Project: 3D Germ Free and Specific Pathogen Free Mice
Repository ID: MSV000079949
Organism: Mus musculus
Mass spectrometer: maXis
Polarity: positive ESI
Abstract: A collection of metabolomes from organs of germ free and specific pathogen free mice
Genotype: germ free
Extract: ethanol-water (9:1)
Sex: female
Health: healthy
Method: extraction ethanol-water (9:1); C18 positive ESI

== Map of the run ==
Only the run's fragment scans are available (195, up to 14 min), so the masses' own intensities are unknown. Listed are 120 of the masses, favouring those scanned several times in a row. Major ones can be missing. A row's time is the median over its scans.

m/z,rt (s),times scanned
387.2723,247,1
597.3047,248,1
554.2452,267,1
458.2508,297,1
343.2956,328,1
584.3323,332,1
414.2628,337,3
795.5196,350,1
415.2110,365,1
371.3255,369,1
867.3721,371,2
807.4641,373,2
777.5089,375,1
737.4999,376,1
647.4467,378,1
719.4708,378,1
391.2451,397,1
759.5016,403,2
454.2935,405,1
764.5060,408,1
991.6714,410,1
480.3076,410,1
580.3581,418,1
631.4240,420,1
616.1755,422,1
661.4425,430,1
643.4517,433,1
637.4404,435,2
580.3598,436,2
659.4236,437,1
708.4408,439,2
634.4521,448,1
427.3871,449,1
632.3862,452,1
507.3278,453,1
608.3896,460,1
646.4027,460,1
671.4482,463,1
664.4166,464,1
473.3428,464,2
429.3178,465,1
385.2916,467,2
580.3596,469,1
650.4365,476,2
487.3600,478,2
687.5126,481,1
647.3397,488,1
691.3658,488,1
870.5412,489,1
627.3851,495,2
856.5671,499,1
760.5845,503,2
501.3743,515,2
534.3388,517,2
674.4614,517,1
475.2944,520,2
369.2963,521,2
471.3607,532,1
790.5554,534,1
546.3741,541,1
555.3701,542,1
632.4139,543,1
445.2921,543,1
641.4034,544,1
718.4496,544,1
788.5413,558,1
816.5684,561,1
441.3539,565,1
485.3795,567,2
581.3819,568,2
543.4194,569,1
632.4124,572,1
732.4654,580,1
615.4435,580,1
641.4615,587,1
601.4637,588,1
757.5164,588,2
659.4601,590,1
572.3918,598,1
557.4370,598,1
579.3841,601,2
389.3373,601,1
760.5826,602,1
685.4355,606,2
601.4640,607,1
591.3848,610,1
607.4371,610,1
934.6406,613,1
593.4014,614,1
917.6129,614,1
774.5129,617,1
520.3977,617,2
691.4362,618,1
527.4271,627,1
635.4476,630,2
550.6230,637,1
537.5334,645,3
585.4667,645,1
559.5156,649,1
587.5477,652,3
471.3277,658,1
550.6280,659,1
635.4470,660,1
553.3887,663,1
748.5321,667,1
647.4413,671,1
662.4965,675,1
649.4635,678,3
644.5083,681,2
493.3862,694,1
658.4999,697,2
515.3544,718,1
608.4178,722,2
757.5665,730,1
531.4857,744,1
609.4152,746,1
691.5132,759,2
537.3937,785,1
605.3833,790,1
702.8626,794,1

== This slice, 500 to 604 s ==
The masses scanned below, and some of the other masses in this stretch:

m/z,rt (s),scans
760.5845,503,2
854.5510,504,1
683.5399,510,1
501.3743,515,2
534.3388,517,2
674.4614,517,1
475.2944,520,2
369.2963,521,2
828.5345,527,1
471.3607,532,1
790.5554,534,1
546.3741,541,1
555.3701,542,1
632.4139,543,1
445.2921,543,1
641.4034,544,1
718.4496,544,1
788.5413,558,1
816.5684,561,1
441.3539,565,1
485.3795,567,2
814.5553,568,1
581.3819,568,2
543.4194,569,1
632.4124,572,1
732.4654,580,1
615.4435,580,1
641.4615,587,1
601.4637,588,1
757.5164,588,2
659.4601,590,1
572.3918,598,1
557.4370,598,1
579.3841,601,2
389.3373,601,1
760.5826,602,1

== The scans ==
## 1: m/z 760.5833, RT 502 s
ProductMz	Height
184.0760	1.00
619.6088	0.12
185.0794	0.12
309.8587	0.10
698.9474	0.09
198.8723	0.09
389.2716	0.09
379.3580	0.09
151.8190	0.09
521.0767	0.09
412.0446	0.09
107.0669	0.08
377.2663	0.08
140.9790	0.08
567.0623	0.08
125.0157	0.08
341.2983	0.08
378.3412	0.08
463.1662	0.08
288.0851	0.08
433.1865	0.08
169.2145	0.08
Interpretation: Likely the lipid PC 34:1 (C42H82NO8P, [M+H]+). (p = 0.74).
Assigned peaks:
- 184.0760 C12H10NO+
- 377.2663 C23H37O4+
- 379.3580 C25H47O2+

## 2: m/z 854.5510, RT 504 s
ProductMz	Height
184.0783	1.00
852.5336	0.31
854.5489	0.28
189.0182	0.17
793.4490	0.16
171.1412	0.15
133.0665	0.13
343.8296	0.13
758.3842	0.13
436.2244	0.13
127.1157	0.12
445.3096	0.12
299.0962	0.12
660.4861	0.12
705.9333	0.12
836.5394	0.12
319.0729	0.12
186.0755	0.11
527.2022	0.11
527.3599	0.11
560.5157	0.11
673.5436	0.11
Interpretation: Ion formula probably C46H81NO11P+.

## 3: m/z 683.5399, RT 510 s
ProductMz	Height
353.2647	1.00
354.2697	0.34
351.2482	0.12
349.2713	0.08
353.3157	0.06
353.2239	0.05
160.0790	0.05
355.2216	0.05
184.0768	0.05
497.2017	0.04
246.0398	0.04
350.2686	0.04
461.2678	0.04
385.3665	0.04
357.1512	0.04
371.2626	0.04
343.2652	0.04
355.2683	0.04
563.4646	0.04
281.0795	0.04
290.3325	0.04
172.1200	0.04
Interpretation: The ion is C38H76NaO8+. This scan alone may not settle the call. (p = 0.93).
Assigned peaks:
- 343.2652 C23H35O2+
- 349.2713 C20H38NaO3+
- 353.2647 C19H38NaO4+
- 385.3665 C24H49O3+

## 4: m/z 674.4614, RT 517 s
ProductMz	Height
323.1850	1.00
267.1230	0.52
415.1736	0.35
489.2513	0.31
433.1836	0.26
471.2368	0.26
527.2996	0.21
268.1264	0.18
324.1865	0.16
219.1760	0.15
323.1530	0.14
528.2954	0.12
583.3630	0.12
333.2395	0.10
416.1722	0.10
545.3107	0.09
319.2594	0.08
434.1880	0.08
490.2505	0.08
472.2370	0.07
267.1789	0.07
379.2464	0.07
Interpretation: [M+NH4]+ of C39H60O8; best candidate, uncertain: CC(C)(C)c1cc(CCC(=O)OCC(CO)(CO)COC(=O)CCc2cc(C(C)(C)C)c(O)c(C(C)(C)C)c2)cc(C(C)(C)C)c1O. This scan alone may not settle the call. (p = 0.68).
Assigned peaks:
- 267.1230 C14H19O5+
- 267.1789 C12H27O6+
- 323.1530 C20H21NO3+•
- 323.1850 C18H27O5+
- 379.2464 C22H35O5+
- 433.1836 C23H29O8+
- 489.2513 C27H37O8+ (C12H27N lost)
- 545.3107 C31H45O8+ (C8H19N lost)
Chance of each structure for C39H60O8 [M+NH4]+:
- 0.68 CC(C)(C)c1cc(CCC(=O)OCC(CO)(CO)COC(=O)CCc2cc(C(C)(C)C)c(O)c(C(C)(C)C)c2)cc(C(C)(C)C)c1O
- 0.32 other

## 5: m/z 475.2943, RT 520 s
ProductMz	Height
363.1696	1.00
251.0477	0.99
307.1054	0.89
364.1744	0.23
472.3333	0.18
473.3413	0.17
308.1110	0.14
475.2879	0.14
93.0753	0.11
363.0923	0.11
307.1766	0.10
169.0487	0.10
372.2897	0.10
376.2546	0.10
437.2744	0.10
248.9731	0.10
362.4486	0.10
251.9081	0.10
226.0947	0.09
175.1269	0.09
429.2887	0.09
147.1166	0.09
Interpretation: The ion is C28H44O4P+. This scan alone may not settle the call.

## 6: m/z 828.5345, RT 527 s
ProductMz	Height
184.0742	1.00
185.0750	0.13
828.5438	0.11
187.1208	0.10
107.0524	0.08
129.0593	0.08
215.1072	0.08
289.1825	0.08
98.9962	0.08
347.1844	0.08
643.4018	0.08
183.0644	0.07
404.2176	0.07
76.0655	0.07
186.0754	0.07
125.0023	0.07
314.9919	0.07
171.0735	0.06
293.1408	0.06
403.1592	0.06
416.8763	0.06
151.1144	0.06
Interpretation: Likely formula C44H78NO11P ([M+H]+, ion C44H79NO11P+). (p = 0.74). Likely class: Glycerophospholipids.
Assigned peaks:
- 183.0644 C9H11O4+
- 184.0742 C5H15NO4P+
- 215.1072 C14H15O2+
- 828.5438 precursor
Chance of each structure for C44H78NO11P [M+H]+:
- 0.38 CCCCCC=CCC1C(=CC2OC2CCCC(=O)OC(COC(=O)CCCCCCCCCCCCCCC)COP(=O)([O-])OCC[N+](C)(C)C)C(=O)CC1O
- 0.05 CCC=CCC(O)C=CC1C2CC(OO2)C1CC=CCCCC(=O)OC(COC(=O)CCCCCCCCCCCCCCC)COP(=O)([O-])OCC[N+](C)(C)C
- 0.57 other

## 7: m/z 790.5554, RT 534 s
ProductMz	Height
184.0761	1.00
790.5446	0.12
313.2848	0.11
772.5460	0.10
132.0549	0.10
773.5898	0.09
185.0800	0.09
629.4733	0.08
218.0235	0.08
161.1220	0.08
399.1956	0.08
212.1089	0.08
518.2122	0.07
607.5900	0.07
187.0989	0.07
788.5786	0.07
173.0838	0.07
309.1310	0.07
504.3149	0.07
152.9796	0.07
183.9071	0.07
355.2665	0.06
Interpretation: Ion formula probably C42H81NO10P+. (p = 0.57).
Assigned peaks:
- 184.0761 C12H10NO+
- 629.4733 C32H70O9P+ (C10H11NO lost)
- 772.5460 C42H79NO9P+ (H2O lost)

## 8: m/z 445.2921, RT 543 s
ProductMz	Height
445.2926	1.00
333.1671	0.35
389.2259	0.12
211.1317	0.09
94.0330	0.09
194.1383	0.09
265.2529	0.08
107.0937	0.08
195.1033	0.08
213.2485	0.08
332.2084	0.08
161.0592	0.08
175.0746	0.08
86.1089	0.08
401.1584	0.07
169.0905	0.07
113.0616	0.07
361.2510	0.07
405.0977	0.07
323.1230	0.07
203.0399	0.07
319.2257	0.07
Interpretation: Ion formula probably C25H42NaO5+. This ion alone may not settle the call.

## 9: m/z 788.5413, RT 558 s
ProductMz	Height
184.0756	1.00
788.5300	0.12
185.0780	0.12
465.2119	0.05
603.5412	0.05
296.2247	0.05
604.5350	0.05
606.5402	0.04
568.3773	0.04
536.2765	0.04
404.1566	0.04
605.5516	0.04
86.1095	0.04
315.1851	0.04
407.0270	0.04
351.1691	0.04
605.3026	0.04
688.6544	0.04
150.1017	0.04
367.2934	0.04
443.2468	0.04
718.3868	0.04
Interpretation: Tentatively the lipid PS 36:2 (C42H78NO10P, [M+H]+). (p = 0.62).
Assigned peaks:
- 184.0756 C12H10NO+
- 568.3773 C31H55NO6P+

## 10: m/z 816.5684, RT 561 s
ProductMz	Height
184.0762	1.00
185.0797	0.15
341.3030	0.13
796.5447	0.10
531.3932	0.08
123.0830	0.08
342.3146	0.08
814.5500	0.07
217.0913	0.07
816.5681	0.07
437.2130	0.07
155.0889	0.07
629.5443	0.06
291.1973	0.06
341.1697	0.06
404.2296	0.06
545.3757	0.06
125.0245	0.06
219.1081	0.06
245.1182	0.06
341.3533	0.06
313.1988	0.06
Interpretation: Tentatively the lipid PC 36:3;O2 (C44H82NO10P, [M+H]+). This scan alone may not settle the call. (p = 0.57).
Assigned peaks:
- 184.0762 C12H10NO+
- 245.1182 C15H17O3+
- 341.3030 C21H41O3+
- 342.3146 C24H40N+
- 816.5681 precursor

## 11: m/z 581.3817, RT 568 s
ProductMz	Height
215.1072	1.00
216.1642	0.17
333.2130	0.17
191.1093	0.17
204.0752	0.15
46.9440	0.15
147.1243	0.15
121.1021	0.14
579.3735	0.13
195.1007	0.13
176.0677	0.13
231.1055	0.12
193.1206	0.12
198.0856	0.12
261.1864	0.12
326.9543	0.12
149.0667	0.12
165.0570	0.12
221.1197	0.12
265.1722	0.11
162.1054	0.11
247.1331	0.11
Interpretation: Fragments with one fitting formula: 147.1243 C5H15N4O+, 121.1021 C9H13+.

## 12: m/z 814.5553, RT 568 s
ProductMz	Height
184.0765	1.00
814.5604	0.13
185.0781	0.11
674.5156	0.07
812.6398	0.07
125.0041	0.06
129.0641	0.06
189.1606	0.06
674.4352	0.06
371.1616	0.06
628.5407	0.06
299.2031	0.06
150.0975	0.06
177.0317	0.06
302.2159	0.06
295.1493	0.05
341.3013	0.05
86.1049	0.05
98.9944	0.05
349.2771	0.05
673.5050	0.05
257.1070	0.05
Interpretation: Likely the lipid PC 36:4;O2 (C44H80NO10P, [M+H]+). (p = 0.74).
Assigned peaks:
- 177.0317 C6H10O4P+
- 184.0765 C12H10NO+
- 295.1493 C23H19+
- 371.1616 C18H28O6P+
- 628.5407 C37H75NO4P+ (C7H6O6 lost)
- 674.4352 C35H65NO9P+ (C9H16O lost)
- 674.5156 C37H73NO7P+ (C7H8O3 lost)
- 814.5604 precursor

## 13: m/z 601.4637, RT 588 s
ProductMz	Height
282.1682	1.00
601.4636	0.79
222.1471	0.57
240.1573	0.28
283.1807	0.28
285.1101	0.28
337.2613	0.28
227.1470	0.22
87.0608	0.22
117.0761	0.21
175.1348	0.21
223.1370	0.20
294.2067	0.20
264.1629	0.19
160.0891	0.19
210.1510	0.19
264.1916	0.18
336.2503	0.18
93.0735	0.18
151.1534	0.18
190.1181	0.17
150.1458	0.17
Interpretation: Unassigned.

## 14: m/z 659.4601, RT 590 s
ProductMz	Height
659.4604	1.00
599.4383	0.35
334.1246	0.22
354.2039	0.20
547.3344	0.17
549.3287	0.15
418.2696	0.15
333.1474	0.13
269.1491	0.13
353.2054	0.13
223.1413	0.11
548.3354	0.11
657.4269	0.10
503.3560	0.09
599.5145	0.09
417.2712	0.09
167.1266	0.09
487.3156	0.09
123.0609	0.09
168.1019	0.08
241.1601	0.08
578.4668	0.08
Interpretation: Ion formula probably C36H64N2NaO7+. This spectrum alone may not be enough to confirm it. (p = 0.51).
Assigned peaks:
- 168.1019 C9H14NO2+
- 223.1413 C10H20N2NaO2+
- 241.1601 C17H21O+
- 269.1491 C13H21N2O4+
- 354.2039 C20H29NNaO3+
- 417.2712 C22H38N2NaO4+
- 487.3156 C26H44N2NaO5+ (C10H20O2 lost)
- 503.3560 C28H50NNaO5+•
- 547.3344 C28H48N2NaO7+ (C8H16 lost)
- 578.4668 C34H62N2O5+•
- 599.4383 C34H60N2NaO5+ (C2H4O2 lost)
- 659.4604 precursor

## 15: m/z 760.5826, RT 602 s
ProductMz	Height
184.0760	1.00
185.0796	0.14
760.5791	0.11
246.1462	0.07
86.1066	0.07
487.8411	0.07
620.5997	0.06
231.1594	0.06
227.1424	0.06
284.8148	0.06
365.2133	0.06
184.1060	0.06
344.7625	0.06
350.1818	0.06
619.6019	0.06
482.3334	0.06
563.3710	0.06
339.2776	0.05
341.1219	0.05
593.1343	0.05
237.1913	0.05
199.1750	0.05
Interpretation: Likely the lipid PC 34:1 (C42H82NO8P, [M+H]+). (p = 0.74).
Assigned peaks:
- 184.0760 C12H10NO+
- 227.1424 C16H19O+
- 231.1594 C12H23O4+
- 563.3710 C29H56O8P+ (C13H27N lost)
- 619.6019 C41H79O3+ (CH4NO5P lost)
- 620.5997 C40H78NO3+ (C2H5O5P lost)
- 760.5791 precursor

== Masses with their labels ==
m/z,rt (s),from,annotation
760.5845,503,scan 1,"likely PC 34:1, C42H82NO8P [M+H]+"
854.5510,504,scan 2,tentatively C46H81NO11P+
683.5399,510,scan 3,probably C38H76NaO8+
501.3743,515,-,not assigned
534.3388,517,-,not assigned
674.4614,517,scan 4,"tentatively CC(C)(C)c1cc(CCC(=O)OCC(CO)(CO)COC(=O)CCc2cc(C(C)(C)C)c(O)c(C(C)(C)C)c2)cc(C(C)(C)C)c1O, C39H60O8 [M+NH4]+, usually a lab contaminant"
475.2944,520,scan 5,probably C28H44O4P+
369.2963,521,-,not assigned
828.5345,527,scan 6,probably C44H78NO11P [M+H]+
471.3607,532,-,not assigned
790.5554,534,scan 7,tentatively C42H81NO10P+
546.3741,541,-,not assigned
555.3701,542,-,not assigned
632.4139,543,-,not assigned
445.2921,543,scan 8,tentatively C25H42NaO5+
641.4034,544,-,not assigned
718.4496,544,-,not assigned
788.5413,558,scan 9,"tentatively PS 36:2, C42H78NO10P [M+H]+"
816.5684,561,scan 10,"tentatively PC 36:3;O2, C44H82NO10P [M+H]+"
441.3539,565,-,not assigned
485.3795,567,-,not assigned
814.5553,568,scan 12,"likely PC 36:4;O2, C44H80NO10P [M+H]+"
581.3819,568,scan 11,not assigned
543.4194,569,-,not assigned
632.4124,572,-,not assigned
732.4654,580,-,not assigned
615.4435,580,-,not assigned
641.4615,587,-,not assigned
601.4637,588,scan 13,not assigned
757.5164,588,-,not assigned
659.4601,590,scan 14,tentatively C36H64N2NaO7+
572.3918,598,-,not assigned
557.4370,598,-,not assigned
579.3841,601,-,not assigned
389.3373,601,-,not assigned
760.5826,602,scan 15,"likely PC 34:1, C42H82NO8P [M+H]+"